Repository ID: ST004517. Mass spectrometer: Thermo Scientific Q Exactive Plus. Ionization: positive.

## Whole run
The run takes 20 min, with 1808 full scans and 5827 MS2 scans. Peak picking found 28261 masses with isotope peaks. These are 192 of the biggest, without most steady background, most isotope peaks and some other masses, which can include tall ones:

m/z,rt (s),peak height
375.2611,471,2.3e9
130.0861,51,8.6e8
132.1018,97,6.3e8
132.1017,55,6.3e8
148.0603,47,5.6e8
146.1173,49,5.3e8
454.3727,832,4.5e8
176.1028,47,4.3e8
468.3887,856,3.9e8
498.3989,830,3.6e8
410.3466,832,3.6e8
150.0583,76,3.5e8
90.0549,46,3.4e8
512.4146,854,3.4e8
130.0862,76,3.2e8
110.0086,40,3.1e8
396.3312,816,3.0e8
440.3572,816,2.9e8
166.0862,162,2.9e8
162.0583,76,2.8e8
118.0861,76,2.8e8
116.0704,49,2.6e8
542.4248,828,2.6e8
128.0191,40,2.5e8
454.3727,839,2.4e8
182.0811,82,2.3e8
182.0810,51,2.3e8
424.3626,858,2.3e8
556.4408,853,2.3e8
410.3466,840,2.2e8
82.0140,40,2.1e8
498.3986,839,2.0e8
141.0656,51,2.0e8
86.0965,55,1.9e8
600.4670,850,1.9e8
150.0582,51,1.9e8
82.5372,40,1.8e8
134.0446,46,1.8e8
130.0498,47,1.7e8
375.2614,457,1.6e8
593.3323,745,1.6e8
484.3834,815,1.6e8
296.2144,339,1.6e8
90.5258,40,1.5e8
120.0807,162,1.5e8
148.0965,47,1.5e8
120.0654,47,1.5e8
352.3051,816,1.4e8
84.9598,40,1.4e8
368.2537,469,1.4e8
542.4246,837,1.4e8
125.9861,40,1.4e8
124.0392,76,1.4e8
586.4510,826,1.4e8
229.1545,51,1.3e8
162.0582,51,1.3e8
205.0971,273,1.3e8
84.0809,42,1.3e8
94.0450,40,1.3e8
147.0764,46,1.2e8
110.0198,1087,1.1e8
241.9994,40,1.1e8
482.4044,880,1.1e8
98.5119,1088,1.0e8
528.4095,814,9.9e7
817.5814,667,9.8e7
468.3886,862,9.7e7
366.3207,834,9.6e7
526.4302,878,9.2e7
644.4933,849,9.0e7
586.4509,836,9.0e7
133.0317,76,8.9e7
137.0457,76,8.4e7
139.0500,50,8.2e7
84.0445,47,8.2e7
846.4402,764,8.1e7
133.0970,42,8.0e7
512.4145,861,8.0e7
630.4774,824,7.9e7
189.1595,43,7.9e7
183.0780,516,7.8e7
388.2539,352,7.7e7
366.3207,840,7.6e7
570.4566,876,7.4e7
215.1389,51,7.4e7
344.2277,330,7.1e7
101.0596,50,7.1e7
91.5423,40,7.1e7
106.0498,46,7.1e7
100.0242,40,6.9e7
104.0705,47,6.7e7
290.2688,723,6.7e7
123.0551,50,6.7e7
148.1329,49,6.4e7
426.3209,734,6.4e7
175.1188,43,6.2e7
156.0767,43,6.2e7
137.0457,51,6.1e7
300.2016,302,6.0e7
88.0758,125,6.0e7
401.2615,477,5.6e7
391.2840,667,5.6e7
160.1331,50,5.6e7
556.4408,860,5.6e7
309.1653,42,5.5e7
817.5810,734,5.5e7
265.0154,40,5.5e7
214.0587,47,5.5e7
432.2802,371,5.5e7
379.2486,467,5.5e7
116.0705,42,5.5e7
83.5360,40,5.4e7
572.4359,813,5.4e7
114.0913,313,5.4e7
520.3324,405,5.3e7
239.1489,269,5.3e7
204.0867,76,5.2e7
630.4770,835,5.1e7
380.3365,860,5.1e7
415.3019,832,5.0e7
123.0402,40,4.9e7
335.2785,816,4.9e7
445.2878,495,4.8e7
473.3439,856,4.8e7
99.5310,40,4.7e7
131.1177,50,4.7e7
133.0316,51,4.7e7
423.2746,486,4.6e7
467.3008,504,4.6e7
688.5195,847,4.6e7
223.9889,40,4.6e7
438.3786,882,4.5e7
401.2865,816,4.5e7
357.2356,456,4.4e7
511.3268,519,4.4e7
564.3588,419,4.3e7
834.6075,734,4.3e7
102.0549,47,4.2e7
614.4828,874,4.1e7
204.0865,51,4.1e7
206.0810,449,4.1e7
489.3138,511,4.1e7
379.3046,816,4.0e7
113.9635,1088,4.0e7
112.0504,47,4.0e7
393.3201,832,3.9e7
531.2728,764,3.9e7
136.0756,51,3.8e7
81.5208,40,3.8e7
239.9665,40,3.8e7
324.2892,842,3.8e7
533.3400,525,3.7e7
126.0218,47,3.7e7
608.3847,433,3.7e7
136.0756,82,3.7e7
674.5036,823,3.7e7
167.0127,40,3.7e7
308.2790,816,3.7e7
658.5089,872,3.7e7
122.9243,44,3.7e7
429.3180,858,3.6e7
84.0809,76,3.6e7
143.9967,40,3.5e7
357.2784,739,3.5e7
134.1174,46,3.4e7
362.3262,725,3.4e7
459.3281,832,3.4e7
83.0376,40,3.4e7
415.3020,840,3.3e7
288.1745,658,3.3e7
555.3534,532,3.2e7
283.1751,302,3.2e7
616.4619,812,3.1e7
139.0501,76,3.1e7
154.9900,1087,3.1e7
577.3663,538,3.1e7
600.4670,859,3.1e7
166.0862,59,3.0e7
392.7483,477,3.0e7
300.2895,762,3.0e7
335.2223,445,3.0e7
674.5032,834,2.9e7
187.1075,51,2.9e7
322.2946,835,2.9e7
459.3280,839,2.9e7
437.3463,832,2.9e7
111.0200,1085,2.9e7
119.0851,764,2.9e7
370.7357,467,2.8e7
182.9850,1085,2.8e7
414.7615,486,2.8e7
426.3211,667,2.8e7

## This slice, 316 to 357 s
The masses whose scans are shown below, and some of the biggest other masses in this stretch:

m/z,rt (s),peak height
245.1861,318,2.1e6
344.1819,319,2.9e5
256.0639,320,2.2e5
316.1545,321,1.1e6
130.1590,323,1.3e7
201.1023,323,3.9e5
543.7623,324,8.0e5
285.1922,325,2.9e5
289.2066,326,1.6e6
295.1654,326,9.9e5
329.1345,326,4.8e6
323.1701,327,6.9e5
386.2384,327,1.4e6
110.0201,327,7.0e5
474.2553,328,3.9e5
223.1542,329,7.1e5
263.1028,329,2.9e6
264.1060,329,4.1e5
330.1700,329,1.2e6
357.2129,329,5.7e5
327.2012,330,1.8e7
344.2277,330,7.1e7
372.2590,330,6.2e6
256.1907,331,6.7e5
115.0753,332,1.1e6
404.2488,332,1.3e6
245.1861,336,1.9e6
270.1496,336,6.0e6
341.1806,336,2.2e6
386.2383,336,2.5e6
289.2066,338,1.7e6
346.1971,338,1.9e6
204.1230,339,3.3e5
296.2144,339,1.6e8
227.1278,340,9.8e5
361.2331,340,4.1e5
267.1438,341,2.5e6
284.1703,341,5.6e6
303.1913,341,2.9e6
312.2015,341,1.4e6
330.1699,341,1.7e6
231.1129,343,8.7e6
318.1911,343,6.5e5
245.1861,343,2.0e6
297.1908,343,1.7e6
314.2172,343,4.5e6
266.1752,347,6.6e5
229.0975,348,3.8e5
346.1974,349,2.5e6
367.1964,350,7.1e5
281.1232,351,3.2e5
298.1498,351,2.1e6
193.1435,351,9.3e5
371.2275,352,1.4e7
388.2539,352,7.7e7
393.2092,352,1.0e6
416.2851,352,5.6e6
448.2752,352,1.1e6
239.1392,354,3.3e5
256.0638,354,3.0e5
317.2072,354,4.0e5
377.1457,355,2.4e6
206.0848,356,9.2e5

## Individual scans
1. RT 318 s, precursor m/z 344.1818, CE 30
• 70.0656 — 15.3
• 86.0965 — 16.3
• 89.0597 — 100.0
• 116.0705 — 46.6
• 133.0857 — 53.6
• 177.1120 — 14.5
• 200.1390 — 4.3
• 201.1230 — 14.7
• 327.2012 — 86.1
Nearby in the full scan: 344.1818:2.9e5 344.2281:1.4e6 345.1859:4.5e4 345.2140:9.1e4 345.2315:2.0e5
Ion formula probably C15H26N3O6+. Estimated probability 0.51. The spectrum may be mixed.

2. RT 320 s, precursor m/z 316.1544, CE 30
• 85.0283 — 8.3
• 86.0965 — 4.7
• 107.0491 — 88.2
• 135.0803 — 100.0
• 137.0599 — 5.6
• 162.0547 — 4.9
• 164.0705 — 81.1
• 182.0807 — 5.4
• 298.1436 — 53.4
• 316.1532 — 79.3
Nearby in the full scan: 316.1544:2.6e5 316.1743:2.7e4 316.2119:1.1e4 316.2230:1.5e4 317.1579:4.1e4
Ion C18H22NO4+, likely [M+H]+ of C18H21NO4; structure open. Estimated probability 0.92.
Structure candidates for C18H21NO4 [M+H]+, most likely first: CC(Cc1ccc(O)cc1)N1Cc2c(O)cc(O)cc2C(O)C1: 13% | CC(Cc1ccc(O)cc1)NCC(O)c1ccc2c(c1)OCO2 (in silico): 4% | CC(Cc1ccc(O)cc1)NCC(=O)c1ccc(O)c(CO)c1 (in silico): 3% | other: 80%

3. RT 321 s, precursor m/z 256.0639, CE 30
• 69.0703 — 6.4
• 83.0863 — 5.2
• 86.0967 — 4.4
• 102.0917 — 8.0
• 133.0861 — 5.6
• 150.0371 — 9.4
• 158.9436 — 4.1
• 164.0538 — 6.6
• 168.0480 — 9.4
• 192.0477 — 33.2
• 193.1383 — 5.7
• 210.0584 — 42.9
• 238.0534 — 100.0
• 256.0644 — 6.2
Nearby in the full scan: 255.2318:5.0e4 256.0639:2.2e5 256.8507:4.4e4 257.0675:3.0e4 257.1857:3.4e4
Ion C11H14NO4S+, likely [M+H]+ of C11H13NO4S; structure open. Estimated probability 0.84.

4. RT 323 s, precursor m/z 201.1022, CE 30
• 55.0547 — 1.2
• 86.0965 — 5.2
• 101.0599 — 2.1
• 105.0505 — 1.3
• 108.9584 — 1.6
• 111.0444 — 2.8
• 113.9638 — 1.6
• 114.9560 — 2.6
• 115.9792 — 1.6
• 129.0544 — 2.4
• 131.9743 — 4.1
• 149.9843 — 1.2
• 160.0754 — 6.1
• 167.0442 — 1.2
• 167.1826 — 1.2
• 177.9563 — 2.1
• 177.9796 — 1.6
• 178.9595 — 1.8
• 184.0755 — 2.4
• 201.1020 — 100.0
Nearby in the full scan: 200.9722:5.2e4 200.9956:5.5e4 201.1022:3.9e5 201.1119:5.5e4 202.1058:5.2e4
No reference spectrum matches. Formula: undetermined. Precursor loses NH3 to 184.0755. Low-mass fragments fit 55.0547 C4H7+.

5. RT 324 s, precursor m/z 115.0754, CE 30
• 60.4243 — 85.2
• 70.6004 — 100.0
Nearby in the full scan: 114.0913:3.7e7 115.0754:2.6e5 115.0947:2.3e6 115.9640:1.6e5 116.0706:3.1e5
Ion formula probably C6H11O2+. Another ion of the same compound would help confirm this. Some main peaks are unassigned, so the spectrum may be mixed. The spectrum may be mixed.

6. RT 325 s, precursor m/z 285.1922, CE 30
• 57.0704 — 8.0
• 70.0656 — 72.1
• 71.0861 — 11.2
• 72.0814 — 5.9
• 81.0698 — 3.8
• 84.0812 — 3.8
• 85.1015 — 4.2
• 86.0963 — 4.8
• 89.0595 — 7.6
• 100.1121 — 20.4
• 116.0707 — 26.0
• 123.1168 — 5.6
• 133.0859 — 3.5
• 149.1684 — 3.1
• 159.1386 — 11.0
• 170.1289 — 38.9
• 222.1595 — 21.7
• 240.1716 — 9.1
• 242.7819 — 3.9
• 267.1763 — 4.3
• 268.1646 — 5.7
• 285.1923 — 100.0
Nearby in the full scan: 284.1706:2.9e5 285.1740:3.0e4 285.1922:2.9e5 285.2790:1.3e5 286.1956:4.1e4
Ion C13H25N4O3+, likely [M+H]+ of C13H24N4O3; structure open. Estimated probability 0.77. Likely class: Carboxylic acids and derivatives.

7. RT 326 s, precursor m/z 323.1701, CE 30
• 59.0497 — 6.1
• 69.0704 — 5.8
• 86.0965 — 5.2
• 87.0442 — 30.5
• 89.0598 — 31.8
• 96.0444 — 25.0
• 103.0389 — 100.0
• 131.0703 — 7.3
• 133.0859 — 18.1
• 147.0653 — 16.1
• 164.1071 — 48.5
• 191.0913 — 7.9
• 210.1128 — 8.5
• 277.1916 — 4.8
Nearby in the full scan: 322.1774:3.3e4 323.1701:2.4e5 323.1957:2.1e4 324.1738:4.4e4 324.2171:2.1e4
Ion formula C14H27O8+; adduct and structure open. Estimated probability 1.00.
Structure candidates for C14H26O8 [M+H]+, most likely first: 1,4,7,10,13,16,19-heptaoxacyclohenicosan-2-one, O=C1COCCOCCOCCOCCOCCOCCO1: 43% | other: 57%

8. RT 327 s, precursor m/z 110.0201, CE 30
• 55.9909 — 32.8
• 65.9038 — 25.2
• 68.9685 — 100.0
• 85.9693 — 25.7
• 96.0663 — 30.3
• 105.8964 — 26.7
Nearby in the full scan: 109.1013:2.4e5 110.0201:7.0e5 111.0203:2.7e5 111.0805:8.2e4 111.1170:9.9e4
Likely inorganic or metal-containing ion. Estimated probability 0.65.

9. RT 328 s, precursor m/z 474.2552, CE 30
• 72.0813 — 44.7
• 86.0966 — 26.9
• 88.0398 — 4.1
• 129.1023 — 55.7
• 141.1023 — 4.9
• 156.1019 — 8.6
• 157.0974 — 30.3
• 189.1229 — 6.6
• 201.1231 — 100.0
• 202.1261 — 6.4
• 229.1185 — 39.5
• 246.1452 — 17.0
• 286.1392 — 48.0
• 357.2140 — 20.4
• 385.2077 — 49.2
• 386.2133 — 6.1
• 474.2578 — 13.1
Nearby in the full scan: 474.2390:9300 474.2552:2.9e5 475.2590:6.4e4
Ion C20H36N5O8+, likely [M+H]+ of C20H35N5O8; structure open. Estimated probability 0.98.

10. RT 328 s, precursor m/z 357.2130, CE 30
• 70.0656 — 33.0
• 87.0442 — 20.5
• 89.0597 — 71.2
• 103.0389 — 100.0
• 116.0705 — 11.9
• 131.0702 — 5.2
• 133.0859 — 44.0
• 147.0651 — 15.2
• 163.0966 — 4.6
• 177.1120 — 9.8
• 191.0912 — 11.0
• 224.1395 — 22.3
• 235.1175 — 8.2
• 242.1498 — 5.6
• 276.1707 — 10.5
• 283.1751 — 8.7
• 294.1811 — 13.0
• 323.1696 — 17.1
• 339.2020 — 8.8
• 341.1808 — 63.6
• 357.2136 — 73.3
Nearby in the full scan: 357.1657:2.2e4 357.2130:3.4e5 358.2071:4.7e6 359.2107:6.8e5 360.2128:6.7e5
Comes out with scan 9, whose fragments include this mass, so it may be a piece broken off in the ion source. Going by this scan only: Ion formula probably C16H29N4O5+. Estimated probability 0.55.

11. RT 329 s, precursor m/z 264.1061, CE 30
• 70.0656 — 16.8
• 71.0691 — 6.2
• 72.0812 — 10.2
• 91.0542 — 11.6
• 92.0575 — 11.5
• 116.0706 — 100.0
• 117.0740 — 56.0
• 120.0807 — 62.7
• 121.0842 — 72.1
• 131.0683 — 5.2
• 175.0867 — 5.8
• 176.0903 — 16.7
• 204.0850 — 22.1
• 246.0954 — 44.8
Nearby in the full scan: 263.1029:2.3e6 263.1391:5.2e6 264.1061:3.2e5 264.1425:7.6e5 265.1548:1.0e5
Ion formula probably C13H15N2O4+. The selected precursor is its M+1 isotope peak. Estimated probability 0.75. The spectrum may be mixed.

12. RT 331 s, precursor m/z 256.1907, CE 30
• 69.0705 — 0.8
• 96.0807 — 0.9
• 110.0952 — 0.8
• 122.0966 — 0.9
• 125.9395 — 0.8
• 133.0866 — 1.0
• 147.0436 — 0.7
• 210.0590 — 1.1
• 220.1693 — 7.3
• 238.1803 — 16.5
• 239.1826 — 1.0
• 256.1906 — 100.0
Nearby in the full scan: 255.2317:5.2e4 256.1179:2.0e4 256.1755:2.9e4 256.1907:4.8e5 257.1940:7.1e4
Ion C14H26NO3+, likely [M+H]+ of C14H25NO3; structure open. Estimated probability 0.86.

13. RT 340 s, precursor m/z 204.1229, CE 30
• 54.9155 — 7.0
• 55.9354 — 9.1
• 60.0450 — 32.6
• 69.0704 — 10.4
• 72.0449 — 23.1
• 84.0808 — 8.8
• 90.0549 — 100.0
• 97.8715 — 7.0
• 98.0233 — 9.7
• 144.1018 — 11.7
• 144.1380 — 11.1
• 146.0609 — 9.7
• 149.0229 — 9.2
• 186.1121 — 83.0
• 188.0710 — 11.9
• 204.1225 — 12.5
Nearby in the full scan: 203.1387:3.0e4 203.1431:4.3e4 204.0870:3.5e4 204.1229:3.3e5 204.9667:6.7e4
Ion formula C9H18NO4+; adduct and structure open. Estimated probability 1.00. Likely class: Carboxylic acids and derivatives.

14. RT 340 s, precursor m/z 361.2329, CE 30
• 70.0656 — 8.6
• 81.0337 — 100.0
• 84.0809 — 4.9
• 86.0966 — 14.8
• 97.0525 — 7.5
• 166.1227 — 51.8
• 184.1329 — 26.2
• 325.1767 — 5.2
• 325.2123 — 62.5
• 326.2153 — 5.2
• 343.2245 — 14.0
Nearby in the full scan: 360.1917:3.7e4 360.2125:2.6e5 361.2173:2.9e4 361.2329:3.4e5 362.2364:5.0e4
Formula C17H32N2O6 ([M+H]+), rings plus double bonds: 3. No structure assigned.

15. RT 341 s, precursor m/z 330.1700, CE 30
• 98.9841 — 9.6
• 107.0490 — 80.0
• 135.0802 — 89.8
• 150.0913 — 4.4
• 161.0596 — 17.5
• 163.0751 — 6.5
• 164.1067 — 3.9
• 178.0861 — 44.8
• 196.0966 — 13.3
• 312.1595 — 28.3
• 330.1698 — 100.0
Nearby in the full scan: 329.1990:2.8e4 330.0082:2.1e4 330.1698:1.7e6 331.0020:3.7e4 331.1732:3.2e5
Assigned product ions: 312.1595 C19H22NO3+, 178.0861 C10H12NO2+, 135.0802 C9H11O+, 107.0490 C7H7O+. Ion C19H24NO4+, likely [M+H]+ of C19H23NO4; structure open. Estimated probability 0.76.
Structure candidates for C19H23NO4 [M+H]+, most likely first: CC(Cc1ccc(O)cc1)NC1CCc2c(ccc(O)c2O)C1O: 37% | CC(Cc1ccc(O)cc1)N1CC(O)c2cc(O)cc(O)c2C1C: 9% | other: 54%

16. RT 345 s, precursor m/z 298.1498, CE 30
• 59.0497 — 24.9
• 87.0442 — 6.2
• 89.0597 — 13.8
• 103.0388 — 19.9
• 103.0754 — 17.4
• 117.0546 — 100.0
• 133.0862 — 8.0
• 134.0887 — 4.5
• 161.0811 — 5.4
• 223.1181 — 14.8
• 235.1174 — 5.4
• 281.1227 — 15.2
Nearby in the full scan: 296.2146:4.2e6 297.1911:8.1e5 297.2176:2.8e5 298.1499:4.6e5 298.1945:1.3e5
Ion formula C11H24NO8+; adduct and structure open. Estimated probability 1.00. Likely class: Carboxylic acids and derivatives.

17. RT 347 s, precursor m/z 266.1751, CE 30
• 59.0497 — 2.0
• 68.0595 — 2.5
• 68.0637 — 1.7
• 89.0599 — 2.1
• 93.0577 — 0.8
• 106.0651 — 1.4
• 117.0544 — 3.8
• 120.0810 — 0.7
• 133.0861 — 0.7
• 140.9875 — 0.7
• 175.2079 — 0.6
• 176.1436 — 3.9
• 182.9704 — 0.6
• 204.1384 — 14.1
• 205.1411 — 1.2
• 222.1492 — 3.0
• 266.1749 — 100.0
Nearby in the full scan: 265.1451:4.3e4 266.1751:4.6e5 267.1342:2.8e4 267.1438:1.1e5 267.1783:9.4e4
Ion formula C15H24NO3+; adduct and structure open. Estimated probability 0.97.

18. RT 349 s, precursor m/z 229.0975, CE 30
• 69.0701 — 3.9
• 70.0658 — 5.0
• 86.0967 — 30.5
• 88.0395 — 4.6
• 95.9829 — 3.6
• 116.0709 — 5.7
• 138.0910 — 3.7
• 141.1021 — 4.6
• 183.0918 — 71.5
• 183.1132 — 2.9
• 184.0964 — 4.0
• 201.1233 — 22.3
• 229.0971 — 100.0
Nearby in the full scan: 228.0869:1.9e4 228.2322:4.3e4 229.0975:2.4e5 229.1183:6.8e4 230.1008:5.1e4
Ion formula C13H13N2O2+; adduct and structure open. Estimated probability 0.96.
Structure candidates, most likely first: N-Acetyltryptophan, CC(=O)NC(Cc1c[nH]c2ccccc12)C(=O)O as [M+H-H2O]+: 7% | CC1=NC(C(=O)O)Cc2c1[nH]c1ccccc21 as [M+H]+: 3% | 1,4,5,10-tetrahydrophenazine-1-carboxylic acid, O=C(O)C1C=CCC2=C1Nc1ccccc1N2 as [M+H]+: 3% | other: 87%

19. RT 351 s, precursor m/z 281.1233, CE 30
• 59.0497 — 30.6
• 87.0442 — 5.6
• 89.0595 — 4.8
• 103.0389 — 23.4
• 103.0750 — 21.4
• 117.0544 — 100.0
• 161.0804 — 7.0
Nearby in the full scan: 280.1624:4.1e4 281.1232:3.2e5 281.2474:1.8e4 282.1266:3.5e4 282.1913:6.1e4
Assigned ions: 161.0804 C7H13O4+, 117.0544 C5H9O3+, 103.0750 C5H11O2+, 103.0389 C4H7O3+, 87.0442 C4H7O2+, 59.0497 C3H7O+. [M+H]+ of C11H20O8; best candidate, uncertain: COC(=O)COCCOCCOCCOCC(=O)O. Estimated probability 0.50. Likely class: Carboxylic acids and derivatives.
Structure candidates for C11H20O8 [M+H]+, most likely first: COC(=O)COCCOCCOCCOCC(=O)O: 50% | other: 50%

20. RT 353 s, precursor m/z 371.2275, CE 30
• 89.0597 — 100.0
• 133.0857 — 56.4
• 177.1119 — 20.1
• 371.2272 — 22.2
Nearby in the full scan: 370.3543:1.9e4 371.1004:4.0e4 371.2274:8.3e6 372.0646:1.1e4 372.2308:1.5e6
Ion formula C16H35O9+; adduct and structure open. Estimated probability 0.99.

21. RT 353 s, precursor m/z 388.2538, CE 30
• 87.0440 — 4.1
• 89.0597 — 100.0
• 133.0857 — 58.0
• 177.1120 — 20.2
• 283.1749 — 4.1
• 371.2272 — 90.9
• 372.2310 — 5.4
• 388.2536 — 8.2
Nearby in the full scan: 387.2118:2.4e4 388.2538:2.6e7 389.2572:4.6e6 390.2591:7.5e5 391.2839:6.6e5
Elutes with scan 20, and together they fit one molecule, C16H34O9, as [M+H]+ there and [M+NH4]+ here. Octaethylene glycol, OCCOCCOCCOCCOCCOCCOCCOCCO; C16H34O9, [M+NH4]+. No standard was run. Estimated probability 0.92. Likely class: Organooxygen compounds.
Structure candidates for C16H34O9 [M+NH4]+, most likely first: Octaethylene glycol, OCCOCCOCCOCCOCCOCCOCCOCCO: 92% | other: 8%

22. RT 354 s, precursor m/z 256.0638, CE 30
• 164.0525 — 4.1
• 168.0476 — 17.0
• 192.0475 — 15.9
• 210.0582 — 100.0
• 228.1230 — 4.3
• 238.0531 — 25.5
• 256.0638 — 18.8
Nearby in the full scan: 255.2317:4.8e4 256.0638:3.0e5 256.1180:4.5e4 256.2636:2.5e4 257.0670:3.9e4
Fragment formulas: 238.0531 C11H12NO3S+, 210.0582 C10H12NO2S+. Ion C11H14NO4S+, likely [M+H]+ of C11H13NO4S; structure open. Estimated probability 0.83.

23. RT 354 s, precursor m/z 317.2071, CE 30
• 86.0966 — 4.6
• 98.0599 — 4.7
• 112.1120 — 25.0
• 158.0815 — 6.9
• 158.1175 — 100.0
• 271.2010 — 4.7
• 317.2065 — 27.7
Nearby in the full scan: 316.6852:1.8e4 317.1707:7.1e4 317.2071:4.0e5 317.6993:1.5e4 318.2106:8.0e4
Ion C15H29N2O5+, likely [M+H]+ of C15H28N2O5; structure open. Estimated probability 0.98.
Structure candidates for C15H28N2O5 [M+H]+, most likely first: CC(C)CC(NC(=O)C(C)NC(CC(C)C)C(=O)O)C(=O)O (in silico): 9% | CCC(C)C(NC(=O)C(C)NC(CC(C)C)C(=O)O)C(=O)O (in silico): 4% | other: 87%

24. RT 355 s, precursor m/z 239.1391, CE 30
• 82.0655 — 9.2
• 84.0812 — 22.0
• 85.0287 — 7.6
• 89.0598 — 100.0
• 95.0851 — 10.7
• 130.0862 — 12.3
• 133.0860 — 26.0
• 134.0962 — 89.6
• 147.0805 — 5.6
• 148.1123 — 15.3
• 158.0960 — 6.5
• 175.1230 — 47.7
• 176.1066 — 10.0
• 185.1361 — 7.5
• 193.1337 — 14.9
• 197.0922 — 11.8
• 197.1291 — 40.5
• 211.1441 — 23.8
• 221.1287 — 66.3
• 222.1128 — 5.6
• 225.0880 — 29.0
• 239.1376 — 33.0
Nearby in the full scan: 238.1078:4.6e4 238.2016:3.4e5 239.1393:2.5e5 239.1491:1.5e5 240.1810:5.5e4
Assigned ions: 221.1287 C12H17N2O2+, 134.0962 C9H12N+. Ion formula C12H19N2O3+; adduct and structure open. Estimated probability 0.99.

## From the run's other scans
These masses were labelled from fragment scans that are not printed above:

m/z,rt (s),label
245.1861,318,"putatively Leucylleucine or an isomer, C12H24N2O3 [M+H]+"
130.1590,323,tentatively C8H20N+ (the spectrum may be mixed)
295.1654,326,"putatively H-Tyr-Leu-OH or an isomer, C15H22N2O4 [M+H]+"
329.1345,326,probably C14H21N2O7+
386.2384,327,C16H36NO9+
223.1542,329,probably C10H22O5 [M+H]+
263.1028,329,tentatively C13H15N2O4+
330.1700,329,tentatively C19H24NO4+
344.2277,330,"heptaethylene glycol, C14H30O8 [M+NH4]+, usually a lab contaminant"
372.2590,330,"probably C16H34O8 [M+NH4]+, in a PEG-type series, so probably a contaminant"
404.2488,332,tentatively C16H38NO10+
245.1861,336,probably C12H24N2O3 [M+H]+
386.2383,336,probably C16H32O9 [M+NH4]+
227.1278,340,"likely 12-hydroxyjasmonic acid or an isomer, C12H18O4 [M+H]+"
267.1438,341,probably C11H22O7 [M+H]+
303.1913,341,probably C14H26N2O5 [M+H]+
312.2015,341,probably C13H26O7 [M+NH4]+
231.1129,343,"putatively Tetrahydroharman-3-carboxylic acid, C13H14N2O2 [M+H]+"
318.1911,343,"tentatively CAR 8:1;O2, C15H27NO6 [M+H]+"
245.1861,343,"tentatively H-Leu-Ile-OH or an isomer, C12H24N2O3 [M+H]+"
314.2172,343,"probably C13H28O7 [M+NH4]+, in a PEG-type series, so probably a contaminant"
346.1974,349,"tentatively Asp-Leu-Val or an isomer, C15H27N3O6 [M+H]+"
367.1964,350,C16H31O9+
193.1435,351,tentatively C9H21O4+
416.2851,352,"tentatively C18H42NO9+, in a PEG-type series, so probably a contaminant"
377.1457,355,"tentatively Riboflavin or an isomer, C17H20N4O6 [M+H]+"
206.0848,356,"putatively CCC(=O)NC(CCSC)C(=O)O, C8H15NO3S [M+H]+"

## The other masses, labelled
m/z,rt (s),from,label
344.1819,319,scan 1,tentatively C15H26N3O6+ (the spectrum may be mixed)
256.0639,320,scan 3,probably C11H13NO4S [M+H]+
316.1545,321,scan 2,probably C18H21NO4 [M+H]+
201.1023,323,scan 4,not assigned
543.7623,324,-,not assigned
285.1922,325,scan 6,probably C13H24N4O3 [M+H]+
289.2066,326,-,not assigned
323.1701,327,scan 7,C14H27O8+
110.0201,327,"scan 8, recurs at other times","probably an inorganic or metal-containing ion (perhaps background, or a peak's tail)"
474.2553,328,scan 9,probably C20H35N5O8 [M+H]+
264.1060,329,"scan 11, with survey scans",probably an isotope peak of 263.1028
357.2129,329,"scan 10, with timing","C16H29N4O5+, probably an in-source fragment of the molecule that gives 474.2553 (C20H35N5O8)"
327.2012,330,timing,"probably [M+H]+ of the molecule that gives 344.2277 (heptaethylene glycol), usually a lab contaminant"
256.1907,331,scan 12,probably C14H25NO3 [M+H]+
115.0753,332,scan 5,tentatively C6H11O2+ (the spectrum may be mixed)
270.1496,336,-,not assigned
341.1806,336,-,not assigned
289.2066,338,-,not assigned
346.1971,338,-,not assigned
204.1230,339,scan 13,C9H18NO4+
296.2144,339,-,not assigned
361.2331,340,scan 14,probably C17H32N2O6 [M+H]+
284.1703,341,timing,probably [M+NH4]+ of the molecule that gives 267.1438 (C11H22O7)
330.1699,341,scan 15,probably C19H23NO4 [M+H]+
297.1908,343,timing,"probably [M+H]+ of the molecule that gives 314.2172 (C13H28O7), in a PEG-type series, so probably a contaminant"
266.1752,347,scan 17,C15H24NO3+
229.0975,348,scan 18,C13H13N2O2+
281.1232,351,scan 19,"tentatively COC(=O)COCCOCCOCCOCC(=O)O, C11H20O8 [M+H]+, usually a lab contaminant"
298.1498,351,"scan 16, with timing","probably [M+NH4]+ of the molecule that gives 281.1232 (tentatively COC(=O)COCCOCCOCCOCC(=O)O), usually a lab contaminant"
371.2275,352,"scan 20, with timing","probably [M+H]+ of the molecule that gives 388.2539 (Octaethylene glycol), usually a lab contaminant"
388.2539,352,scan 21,"Octaethylene glycol, C16H34O9 [M+NH4]+, usually a lab contaminant"
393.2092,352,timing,"probably [M+Na]+ of the molecule that gives 388.2539 (Octaethylene glycol), usually a lab contaminant"
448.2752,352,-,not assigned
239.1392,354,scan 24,C12H19N2O3+
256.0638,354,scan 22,probably C11H13NO4S [M+H]+
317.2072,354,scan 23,probably C15H28N2O5 [M+H]+

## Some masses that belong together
- At 328 s, 2 masses probably come from one molecule, C20H35N5O8: 474.2553 [M+H]+ and 357.2129 fragment.
- At 330 s, 2 masses probably come from one molecule, heptaethylene glycol (C14H30O8), usually a lab contaminant: 344.2277 [M+NH4]+ and 327.2012 [M+H]+.
- At 341 s, 2 masses probably come from one molecule, C11H22O7: 267.1438 [M+H]+ and 284.1703 [M+NH4]+.
- At 343 s, 2 masses probably come from one molecule, C13H28O7, in a PEG-type series, so probably a contaminant: 314.2172 [M+NH4]+ and 297.1908 [M+H]+.
- At 351 s, 2 masses probably come from one molecule, tentatively COC(=O)COCCOCCOCCOCC(=O)O (C11H20O8), usually a lab contaminant: 281.1232 [M+H]+ and 298.1498 [M+NH4]+.
- At 352 s, 3 masses probably come from one molecule, Octaethylene glycol (C16H34O9), usually a lab contaminant: 388.2539 [M+NH4]+, 371.2275 [M+H]+ and 393.2092 [M+Na]+.